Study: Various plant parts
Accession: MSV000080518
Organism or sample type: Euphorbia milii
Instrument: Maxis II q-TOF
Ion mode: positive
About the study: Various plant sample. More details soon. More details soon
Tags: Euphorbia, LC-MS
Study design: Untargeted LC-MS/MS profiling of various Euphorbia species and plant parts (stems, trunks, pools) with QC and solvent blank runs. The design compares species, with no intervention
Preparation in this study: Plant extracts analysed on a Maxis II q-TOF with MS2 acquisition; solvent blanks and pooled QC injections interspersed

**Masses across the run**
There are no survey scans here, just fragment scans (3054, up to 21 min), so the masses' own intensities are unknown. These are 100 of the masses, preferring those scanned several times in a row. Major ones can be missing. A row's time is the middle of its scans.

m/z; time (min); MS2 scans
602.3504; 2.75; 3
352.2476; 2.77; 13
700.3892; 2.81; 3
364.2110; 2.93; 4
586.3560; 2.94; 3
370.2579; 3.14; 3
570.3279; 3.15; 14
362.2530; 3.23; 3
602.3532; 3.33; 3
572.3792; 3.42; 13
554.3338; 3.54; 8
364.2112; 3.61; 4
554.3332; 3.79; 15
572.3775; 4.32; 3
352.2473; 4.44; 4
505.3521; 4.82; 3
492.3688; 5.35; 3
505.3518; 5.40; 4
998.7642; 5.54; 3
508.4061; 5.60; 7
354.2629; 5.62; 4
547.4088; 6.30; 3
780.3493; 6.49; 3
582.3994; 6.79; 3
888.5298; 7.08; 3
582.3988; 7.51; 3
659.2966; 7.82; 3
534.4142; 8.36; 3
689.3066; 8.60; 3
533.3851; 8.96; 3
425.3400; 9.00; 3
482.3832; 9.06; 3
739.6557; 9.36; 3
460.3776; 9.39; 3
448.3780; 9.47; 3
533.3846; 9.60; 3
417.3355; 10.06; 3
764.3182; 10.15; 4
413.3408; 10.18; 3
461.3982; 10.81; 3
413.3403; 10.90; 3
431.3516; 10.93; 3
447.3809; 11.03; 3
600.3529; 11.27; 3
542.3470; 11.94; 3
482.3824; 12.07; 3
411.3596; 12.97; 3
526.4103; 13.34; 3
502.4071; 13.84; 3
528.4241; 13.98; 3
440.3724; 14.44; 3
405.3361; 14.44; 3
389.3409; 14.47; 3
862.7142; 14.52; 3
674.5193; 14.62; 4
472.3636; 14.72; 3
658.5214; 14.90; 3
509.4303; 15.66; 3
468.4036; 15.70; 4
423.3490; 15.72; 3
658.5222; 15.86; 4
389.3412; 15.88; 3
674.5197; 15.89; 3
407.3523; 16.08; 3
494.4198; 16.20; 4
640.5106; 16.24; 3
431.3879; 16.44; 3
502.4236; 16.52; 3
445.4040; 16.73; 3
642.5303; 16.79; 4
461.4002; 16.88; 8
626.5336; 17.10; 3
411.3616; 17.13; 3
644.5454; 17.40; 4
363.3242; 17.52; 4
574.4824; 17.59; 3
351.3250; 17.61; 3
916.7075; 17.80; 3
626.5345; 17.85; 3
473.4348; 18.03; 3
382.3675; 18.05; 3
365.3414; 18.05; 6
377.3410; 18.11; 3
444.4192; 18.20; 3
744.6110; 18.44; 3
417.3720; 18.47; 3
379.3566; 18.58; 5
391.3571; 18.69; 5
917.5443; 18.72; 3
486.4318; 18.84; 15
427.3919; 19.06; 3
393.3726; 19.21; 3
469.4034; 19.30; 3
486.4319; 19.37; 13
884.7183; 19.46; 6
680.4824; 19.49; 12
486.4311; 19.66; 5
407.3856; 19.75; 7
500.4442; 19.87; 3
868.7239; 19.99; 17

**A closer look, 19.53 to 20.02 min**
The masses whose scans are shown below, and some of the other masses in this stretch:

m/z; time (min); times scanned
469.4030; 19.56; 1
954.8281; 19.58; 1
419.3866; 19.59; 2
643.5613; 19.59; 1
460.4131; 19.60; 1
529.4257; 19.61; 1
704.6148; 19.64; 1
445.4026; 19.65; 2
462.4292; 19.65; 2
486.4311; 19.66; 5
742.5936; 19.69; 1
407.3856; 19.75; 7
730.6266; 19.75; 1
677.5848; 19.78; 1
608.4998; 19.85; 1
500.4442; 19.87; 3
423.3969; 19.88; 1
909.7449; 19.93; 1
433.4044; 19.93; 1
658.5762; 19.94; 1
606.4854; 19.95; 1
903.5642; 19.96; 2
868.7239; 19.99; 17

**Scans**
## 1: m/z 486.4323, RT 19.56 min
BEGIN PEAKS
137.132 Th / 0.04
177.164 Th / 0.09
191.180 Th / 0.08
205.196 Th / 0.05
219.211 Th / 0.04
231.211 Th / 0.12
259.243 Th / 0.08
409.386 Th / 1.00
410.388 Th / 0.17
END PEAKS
Likely formula C32H52O2 ([M+NH4]+, ion C32H56NO2+). Estimated probability 0.93. Likely class: Prenol lipids.
Annotated peaks:
  137.132 C10H17+
  177.164 C13H21+
  191.180 C14H23+
  205.196 C15H25+
  219.211 C16H27+
  231.211 C17H27+
  259.243 C19H31+
  409.386 C30H49+ (loss of C2H7NO2)
Possible structures for C32H52O2 [M+NH4]+ (probability):
  lupeol acetate, C=C(C)C1CCC2(C)CCC3(C)C(CCC4C5(C)CCC(OC(C)=O)C(C)(C)C5CCC43C)C12, p=19%
  taraxasterol acetate, C=C1CCC2(C)CCC3(C)C(CCC4C5(C)CCC(OC(C)=O)C(C)(C)C5CCC43C)C2C1C, p=12%
  Germanicol acetate, CC(=O)OC1CCC2(C)C(CCC3(C)C2CCC2C4=CC(C)(C)CCC4(C)CCC23C)C1(C)C, p=9%
  not listed, p=60%

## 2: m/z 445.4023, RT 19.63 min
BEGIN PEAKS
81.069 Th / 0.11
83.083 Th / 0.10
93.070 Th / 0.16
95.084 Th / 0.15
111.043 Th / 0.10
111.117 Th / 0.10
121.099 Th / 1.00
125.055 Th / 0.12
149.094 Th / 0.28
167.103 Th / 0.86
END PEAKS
By mass alone: 111.117 C8H15+. Formula candidates: C25H53N2O4+, score 0.12.

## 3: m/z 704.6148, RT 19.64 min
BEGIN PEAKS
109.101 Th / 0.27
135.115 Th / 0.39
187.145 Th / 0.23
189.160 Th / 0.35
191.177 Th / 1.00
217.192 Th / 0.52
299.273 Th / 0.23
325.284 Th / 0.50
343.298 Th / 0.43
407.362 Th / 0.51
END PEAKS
Likely formula C44H78O5 ([M+NH4]+, ion C44H82NO5+). Estimated probability 0.94.
Annotated peaks:
  109.101 C8H13+
  135.115 C10H15+
  191.177 C14H23+
  299.273 C22H35+
  343.298 C24H39O+

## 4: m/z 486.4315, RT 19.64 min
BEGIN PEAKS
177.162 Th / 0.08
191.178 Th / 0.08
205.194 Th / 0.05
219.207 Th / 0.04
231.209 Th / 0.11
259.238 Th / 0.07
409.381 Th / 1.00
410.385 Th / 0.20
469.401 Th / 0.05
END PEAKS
Likely formula C32H52O2 ([M+NH4]+, ion C32H56NO2+). Estimated probability 0.93. Likely class: Prenol lipids.
Annotated peaks:
  177.162 C13H21+
  191.178 C14H23+
  205.194 C15H25+
  231.209 C17H27+
  409.381 C30H49+ (loss of C2H7NO2)
  469.401 C32H53O2+ (loss of NH3)
Possible structures for C32H52O2 [M+NH4]+ (probability):
  lupeol acetate, C=C(C)C1CCC2(C)CCC3(C)C(CCC4C5(C)CCC(OC(C)=O)C(C)(C)C5CCC43C)C12, p=19%
  taraxasterol acetate, C=C1CCC2(C)CCC3(C)C(CCC4C5(C)CCC(OC(C)=O)C(C)(C)C5CCC43C)C2C1C, p=12%
  Germanicol acetate, CC(=O)OC1CCC2(C)C(CCC3(C)C2CCC2C4=CC(C)(C)CCC4(C)CCC23C)C1(C)C, p=9%
  not listed, p=60%

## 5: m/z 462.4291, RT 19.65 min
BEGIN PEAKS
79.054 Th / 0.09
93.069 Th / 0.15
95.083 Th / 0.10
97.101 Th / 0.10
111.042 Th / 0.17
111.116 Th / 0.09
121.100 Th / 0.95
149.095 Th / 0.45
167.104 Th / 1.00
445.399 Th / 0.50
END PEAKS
Losses from the precursor: NH3 to 445.399. By mass alone: 111.116 C8H15+, 97.101 C7H13+.

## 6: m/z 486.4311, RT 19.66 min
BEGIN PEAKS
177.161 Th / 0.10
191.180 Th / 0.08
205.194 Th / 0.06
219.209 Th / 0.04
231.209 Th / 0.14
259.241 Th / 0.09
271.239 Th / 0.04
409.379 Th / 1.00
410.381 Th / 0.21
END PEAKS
Likely formula C32H52O2 ([M+NH4]+, ion C32H56NO2+). Estimated probability 0.92. Likely class: Prenol lipids.
Annotated peaks:
  177.161 C13H21+
  191.180 C14H23+
  205.194 C15H25+
  219.209 C16H27+
  231.209 C17H27+
  259.241 C19H31+
  271.239 C20H31+
  409.379 C30H49+ (loss of C2H7NO2)
Possible structures for C32H52O2 [M+NH4]+ (probability):
  lupeol acetate, C=C(C)C1CCC2(C)CCC3(C)C(CCC4C5(C)CCC(OC(C)=O)C(C)(C)C5CCC43C)C12, p=19%
  taraxasterol acetate, C=C1CCC2(C)CCC3(C)C(CCC4C5(C)CCC(OC(C)=O)C(C)(C)C5CCC43C)C2C1C, p=12%
  Germanicol acetate, CC(=O)OC1CCC2(C)C(CCC3(C)C2CCC2C4=CC(C)(C)CCC4(C)CCC23C)C1(C)C, p=9%
  not listed, p=60%

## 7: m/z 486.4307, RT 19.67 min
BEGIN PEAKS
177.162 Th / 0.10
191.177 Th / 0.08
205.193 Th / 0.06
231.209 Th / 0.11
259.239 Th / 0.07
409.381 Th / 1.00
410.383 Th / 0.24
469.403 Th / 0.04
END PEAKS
Likely formula C32H52O2 ([M+NH4]+, ion C32H56NO2+). Estimated probability 0.93. Likely class: Prenol lipids.
Annotated peaks:
  177.162 C13H21+
  191.177 C14H23+
  205.193 C15H25+
  231.209 C17H27+
  259.239 C19H31+
  409.381 C30H49+ (loss of C2H7NO2)
  469.403 C32H53O2+ (loss of NH3)
Possible structures for C32H52O2 [M+NH4]+ (probability):
  lupeol acetate, C=C(C)C1CCC2(C)CCC3(C)C(CCC4C5(C)CCC(OC(C)=O)C(C)(C)C5CCC43C)C12, p=19%
  taraxasterol acetate, C=C1CCC2(C)CCC3(C)C(CCC4C5(C)CCC(OC(C)=O)C(C)(C)C5CCC43C)C2C1C, p=12%
  Germanicol acetate, CC(=O)OC1CCC2(C)C(CCC3(C)C2CCC2C4=CC(C)(C)CCC4(C)CCC23C)C1(C)C, p=9%
  not listed, p=60%

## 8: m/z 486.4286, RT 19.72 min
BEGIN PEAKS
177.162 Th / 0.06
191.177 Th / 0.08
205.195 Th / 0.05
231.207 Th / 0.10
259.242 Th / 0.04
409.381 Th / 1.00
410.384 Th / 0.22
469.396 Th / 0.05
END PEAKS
Likely formula C32H52O2 ([M+NH4]+, ion C32H56NO2+). Estimated probability 0.93. Likely class: Prenol lipids.
Annotated peaks:
  177.162 C13H21+
  191.177 C14H23+
  205.195 C15H25+
  259.242 C19H31+
  409.381 C30H49+ (loss of C2H7NO2)
Possible structures for C32H52O2 [M+NH4]+ (probability):
  lupeol acetate, C=C(C)C1CCC2(C)CCC3(C)C(CCC4C5(C)CCC(OC(C)=O)C(C)(C)C5CCC43C)C12, p=19%
  taraxasterol acetate, C=C1CCC2(C)CCC3(C)C(CCC4C5(C)CCC(OC(C)=O)C(C)(C)C5CCC43C)C2C1C, p=12%
  Germanicol acetate, CC(=O)OC1CCC2(C)C(CCC3(C)C2CCC2C4=CC(C)(C)CCC4(C)CCC23C)C1(C)C, p=9%
  not listed, p=60%

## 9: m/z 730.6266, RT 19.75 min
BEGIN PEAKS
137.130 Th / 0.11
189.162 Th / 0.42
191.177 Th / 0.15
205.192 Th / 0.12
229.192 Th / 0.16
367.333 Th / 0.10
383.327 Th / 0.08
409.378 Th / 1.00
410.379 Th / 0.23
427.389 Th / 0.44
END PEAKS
Best ion formula, uncertain: C46H84NO5+. This scan alone may not settle the call. Estimated probability 0.64.
Annotated peaks:
  189.162 C14H21+
  205.192 C15H25+
  229.192 C17H25+
  367.333 C27H43+
  383.327 C27H43O+
  409.378 C30H49+
  427.389 C30H51O+

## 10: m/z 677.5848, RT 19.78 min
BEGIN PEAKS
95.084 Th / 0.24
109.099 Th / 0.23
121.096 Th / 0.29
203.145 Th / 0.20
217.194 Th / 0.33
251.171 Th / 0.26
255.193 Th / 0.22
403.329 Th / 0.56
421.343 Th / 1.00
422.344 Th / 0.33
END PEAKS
Best ion formula, uncertain: C46H77O3+. This scan alone may not settle the call. Estimated probability 0.87.
Annotated peaks:
  95.084 C7H11+
  109.099 C8H13+
  217.194 C16H25+
  255.193 C15H27O3+
  421.343 C30H45O+

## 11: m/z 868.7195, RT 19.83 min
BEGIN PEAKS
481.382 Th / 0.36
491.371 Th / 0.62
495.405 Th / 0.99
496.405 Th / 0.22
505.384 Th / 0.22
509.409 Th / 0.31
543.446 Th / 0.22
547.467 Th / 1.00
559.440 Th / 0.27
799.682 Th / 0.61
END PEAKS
No confident match or formula.

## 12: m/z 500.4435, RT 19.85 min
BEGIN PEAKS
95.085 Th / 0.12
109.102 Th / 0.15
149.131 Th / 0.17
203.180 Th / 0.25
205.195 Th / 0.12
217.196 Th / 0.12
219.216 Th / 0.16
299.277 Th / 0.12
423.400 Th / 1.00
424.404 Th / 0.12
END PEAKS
Likely formula C33H54O2 ([M+NH4]+, ion C33H58NO2+). Estimated probability 0.95.
Annotated peaks:
  95.085 C7H11+
  109.102 C8H13+
  203.180 C15H23+
  205.195 C15H25+
  217.196 C16H25+
  423.400 C31H51+ (loss of C2H7NO2)

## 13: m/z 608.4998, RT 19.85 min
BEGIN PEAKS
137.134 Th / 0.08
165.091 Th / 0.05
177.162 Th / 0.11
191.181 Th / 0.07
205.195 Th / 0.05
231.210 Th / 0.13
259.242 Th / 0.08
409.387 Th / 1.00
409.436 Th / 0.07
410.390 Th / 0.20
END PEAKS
Best ion formula, uncertain: C40H66NO3+. Estimated probability 0.82. Likely class: Prenol lipids.
Annotated peaks:
  137.134 C10H17+
  165.091 C10H13O2+
  177.162 C13H21+
  191.181 C14H23+
  205.195 C15H25+
  231.210 C17H27+
  259.242 C19H31+
  409.436 C28H57O+

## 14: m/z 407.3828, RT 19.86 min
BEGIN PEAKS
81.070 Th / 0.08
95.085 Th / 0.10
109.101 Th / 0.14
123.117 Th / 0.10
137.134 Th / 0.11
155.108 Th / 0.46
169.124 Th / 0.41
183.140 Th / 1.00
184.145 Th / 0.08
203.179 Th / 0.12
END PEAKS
By mass alone: 169.124 C10H17O2+, 155.108 C9H15O2+, 137.134 C10H17+, 123.117 C9H15+, 81.070 C6H9+.

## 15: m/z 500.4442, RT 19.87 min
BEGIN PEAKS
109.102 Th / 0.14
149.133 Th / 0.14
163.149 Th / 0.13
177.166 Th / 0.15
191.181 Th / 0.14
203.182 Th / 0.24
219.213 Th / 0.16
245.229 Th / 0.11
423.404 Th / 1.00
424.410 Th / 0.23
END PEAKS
The ion is C33H58NO2+. Estimated probability 0.98.
Annotated peaks:
  109.102 C8H13+
  163.149 C12H19+
  191.181 C14H23+
  245.229 C18H29+

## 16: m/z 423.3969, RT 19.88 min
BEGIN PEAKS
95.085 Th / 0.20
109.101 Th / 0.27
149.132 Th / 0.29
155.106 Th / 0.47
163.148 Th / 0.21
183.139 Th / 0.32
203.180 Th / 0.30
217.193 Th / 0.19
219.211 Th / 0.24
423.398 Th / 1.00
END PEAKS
Best ion formula, uncertain: C31H51+. Estimated probability 0.81.
Annotated peaks:
  95.085 C7H11+
  109.101 C8H13+
  163.148 C12H19+
  203.180 C15H23+
  217.193 C16H25+
  219.211 C16H27+
  423.398 C31H51+ (precursor)

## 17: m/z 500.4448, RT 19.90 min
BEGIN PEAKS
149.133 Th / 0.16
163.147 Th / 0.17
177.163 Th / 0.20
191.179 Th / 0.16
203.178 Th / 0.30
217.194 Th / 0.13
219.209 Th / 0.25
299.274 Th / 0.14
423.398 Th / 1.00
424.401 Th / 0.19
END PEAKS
The ion is C33H58NO2+. Estimated probability 0.98.
Annotated peaks:
  163.147 C12H19+
  177.163 C13H21+
  191.179 C14H23+
  203.178 C15H23+
  217.194 C16H25+
  219.209 C16H27+
  299.274 C22H35+
  423.398 C31H51+ (loss of C2H7NO2)

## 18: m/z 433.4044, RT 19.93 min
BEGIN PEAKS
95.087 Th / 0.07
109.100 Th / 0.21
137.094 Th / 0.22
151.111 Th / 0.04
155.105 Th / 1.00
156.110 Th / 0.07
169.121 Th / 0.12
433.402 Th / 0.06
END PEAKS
Formula candidates: C29H53O2+, score 0.75. Under C29H53O2+: assigned ions: 169.121 C10H17O2+, 155.105 C9H15O2+, 151.111 C10H15O+, 109.100 C8H13+, 95.087 C7H11+.

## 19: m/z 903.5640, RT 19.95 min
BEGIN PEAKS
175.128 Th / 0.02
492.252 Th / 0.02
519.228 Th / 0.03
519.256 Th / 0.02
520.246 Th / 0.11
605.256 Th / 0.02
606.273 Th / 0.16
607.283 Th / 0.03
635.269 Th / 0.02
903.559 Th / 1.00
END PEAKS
Best ion formula, uncertain: C55H75N4O7+. This spectrum alone may not be enough to confirm it. Estimated probability 0.57.
Annotated peaks:
  605.256 C38H37O7+
  635.269 C38H39N2O7+
  903.559 C55H75N4O7+ (precursor)

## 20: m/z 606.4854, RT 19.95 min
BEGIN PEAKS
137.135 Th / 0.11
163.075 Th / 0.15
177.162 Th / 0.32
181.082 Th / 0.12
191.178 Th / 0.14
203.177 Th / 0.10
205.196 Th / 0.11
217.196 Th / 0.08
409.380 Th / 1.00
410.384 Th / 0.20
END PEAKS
Likely formula C40H60O3 ([M+NH4]+, ion C40H64NO3+). Estimated probability 0.89. Likely class: Prenol lipids.
Annotated peaks:
  163.075 C10H11O2+
  177.162 C13H21+
  191.178 C14H23+
  203.177 C15H23+
  205.196 C15H25+
  217.196 C16H25+
  409.380 C30H49+

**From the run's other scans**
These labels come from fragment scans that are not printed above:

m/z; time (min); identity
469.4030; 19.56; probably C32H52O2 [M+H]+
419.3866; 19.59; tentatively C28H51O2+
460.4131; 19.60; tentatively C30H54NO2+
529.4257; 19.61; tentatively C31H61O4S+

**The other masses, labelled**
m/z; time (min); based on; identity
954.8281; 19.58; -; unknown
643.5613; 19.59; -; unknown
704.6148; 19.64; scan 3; probably C44H78O5 [M+NH4]+
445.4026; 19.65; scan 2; unknown
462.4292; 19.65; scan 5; unknown
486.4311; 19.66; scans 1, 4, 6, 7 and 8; probably C32H52O2 [M+NH4]+
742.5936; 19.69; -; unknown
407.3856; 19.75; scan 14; unknown
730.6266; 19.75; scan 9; tentatively C46H84NO5+
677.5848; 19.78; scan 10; tentatively C46H77O3+
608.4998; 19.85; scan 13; tentatively C40H66NO3+
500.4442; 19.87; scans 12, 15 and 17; probably C33H54O2 [M+NH4]+
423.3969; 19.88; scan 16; tentatively C31H51+
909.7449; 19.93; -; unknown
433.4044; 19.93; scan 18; unknown
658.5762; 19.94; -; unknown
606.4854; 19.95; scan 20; probably C40H60O3 [M+NH4]+
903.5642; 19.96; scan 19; tentatively C55H75N4O7+
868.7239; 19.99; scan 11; unknown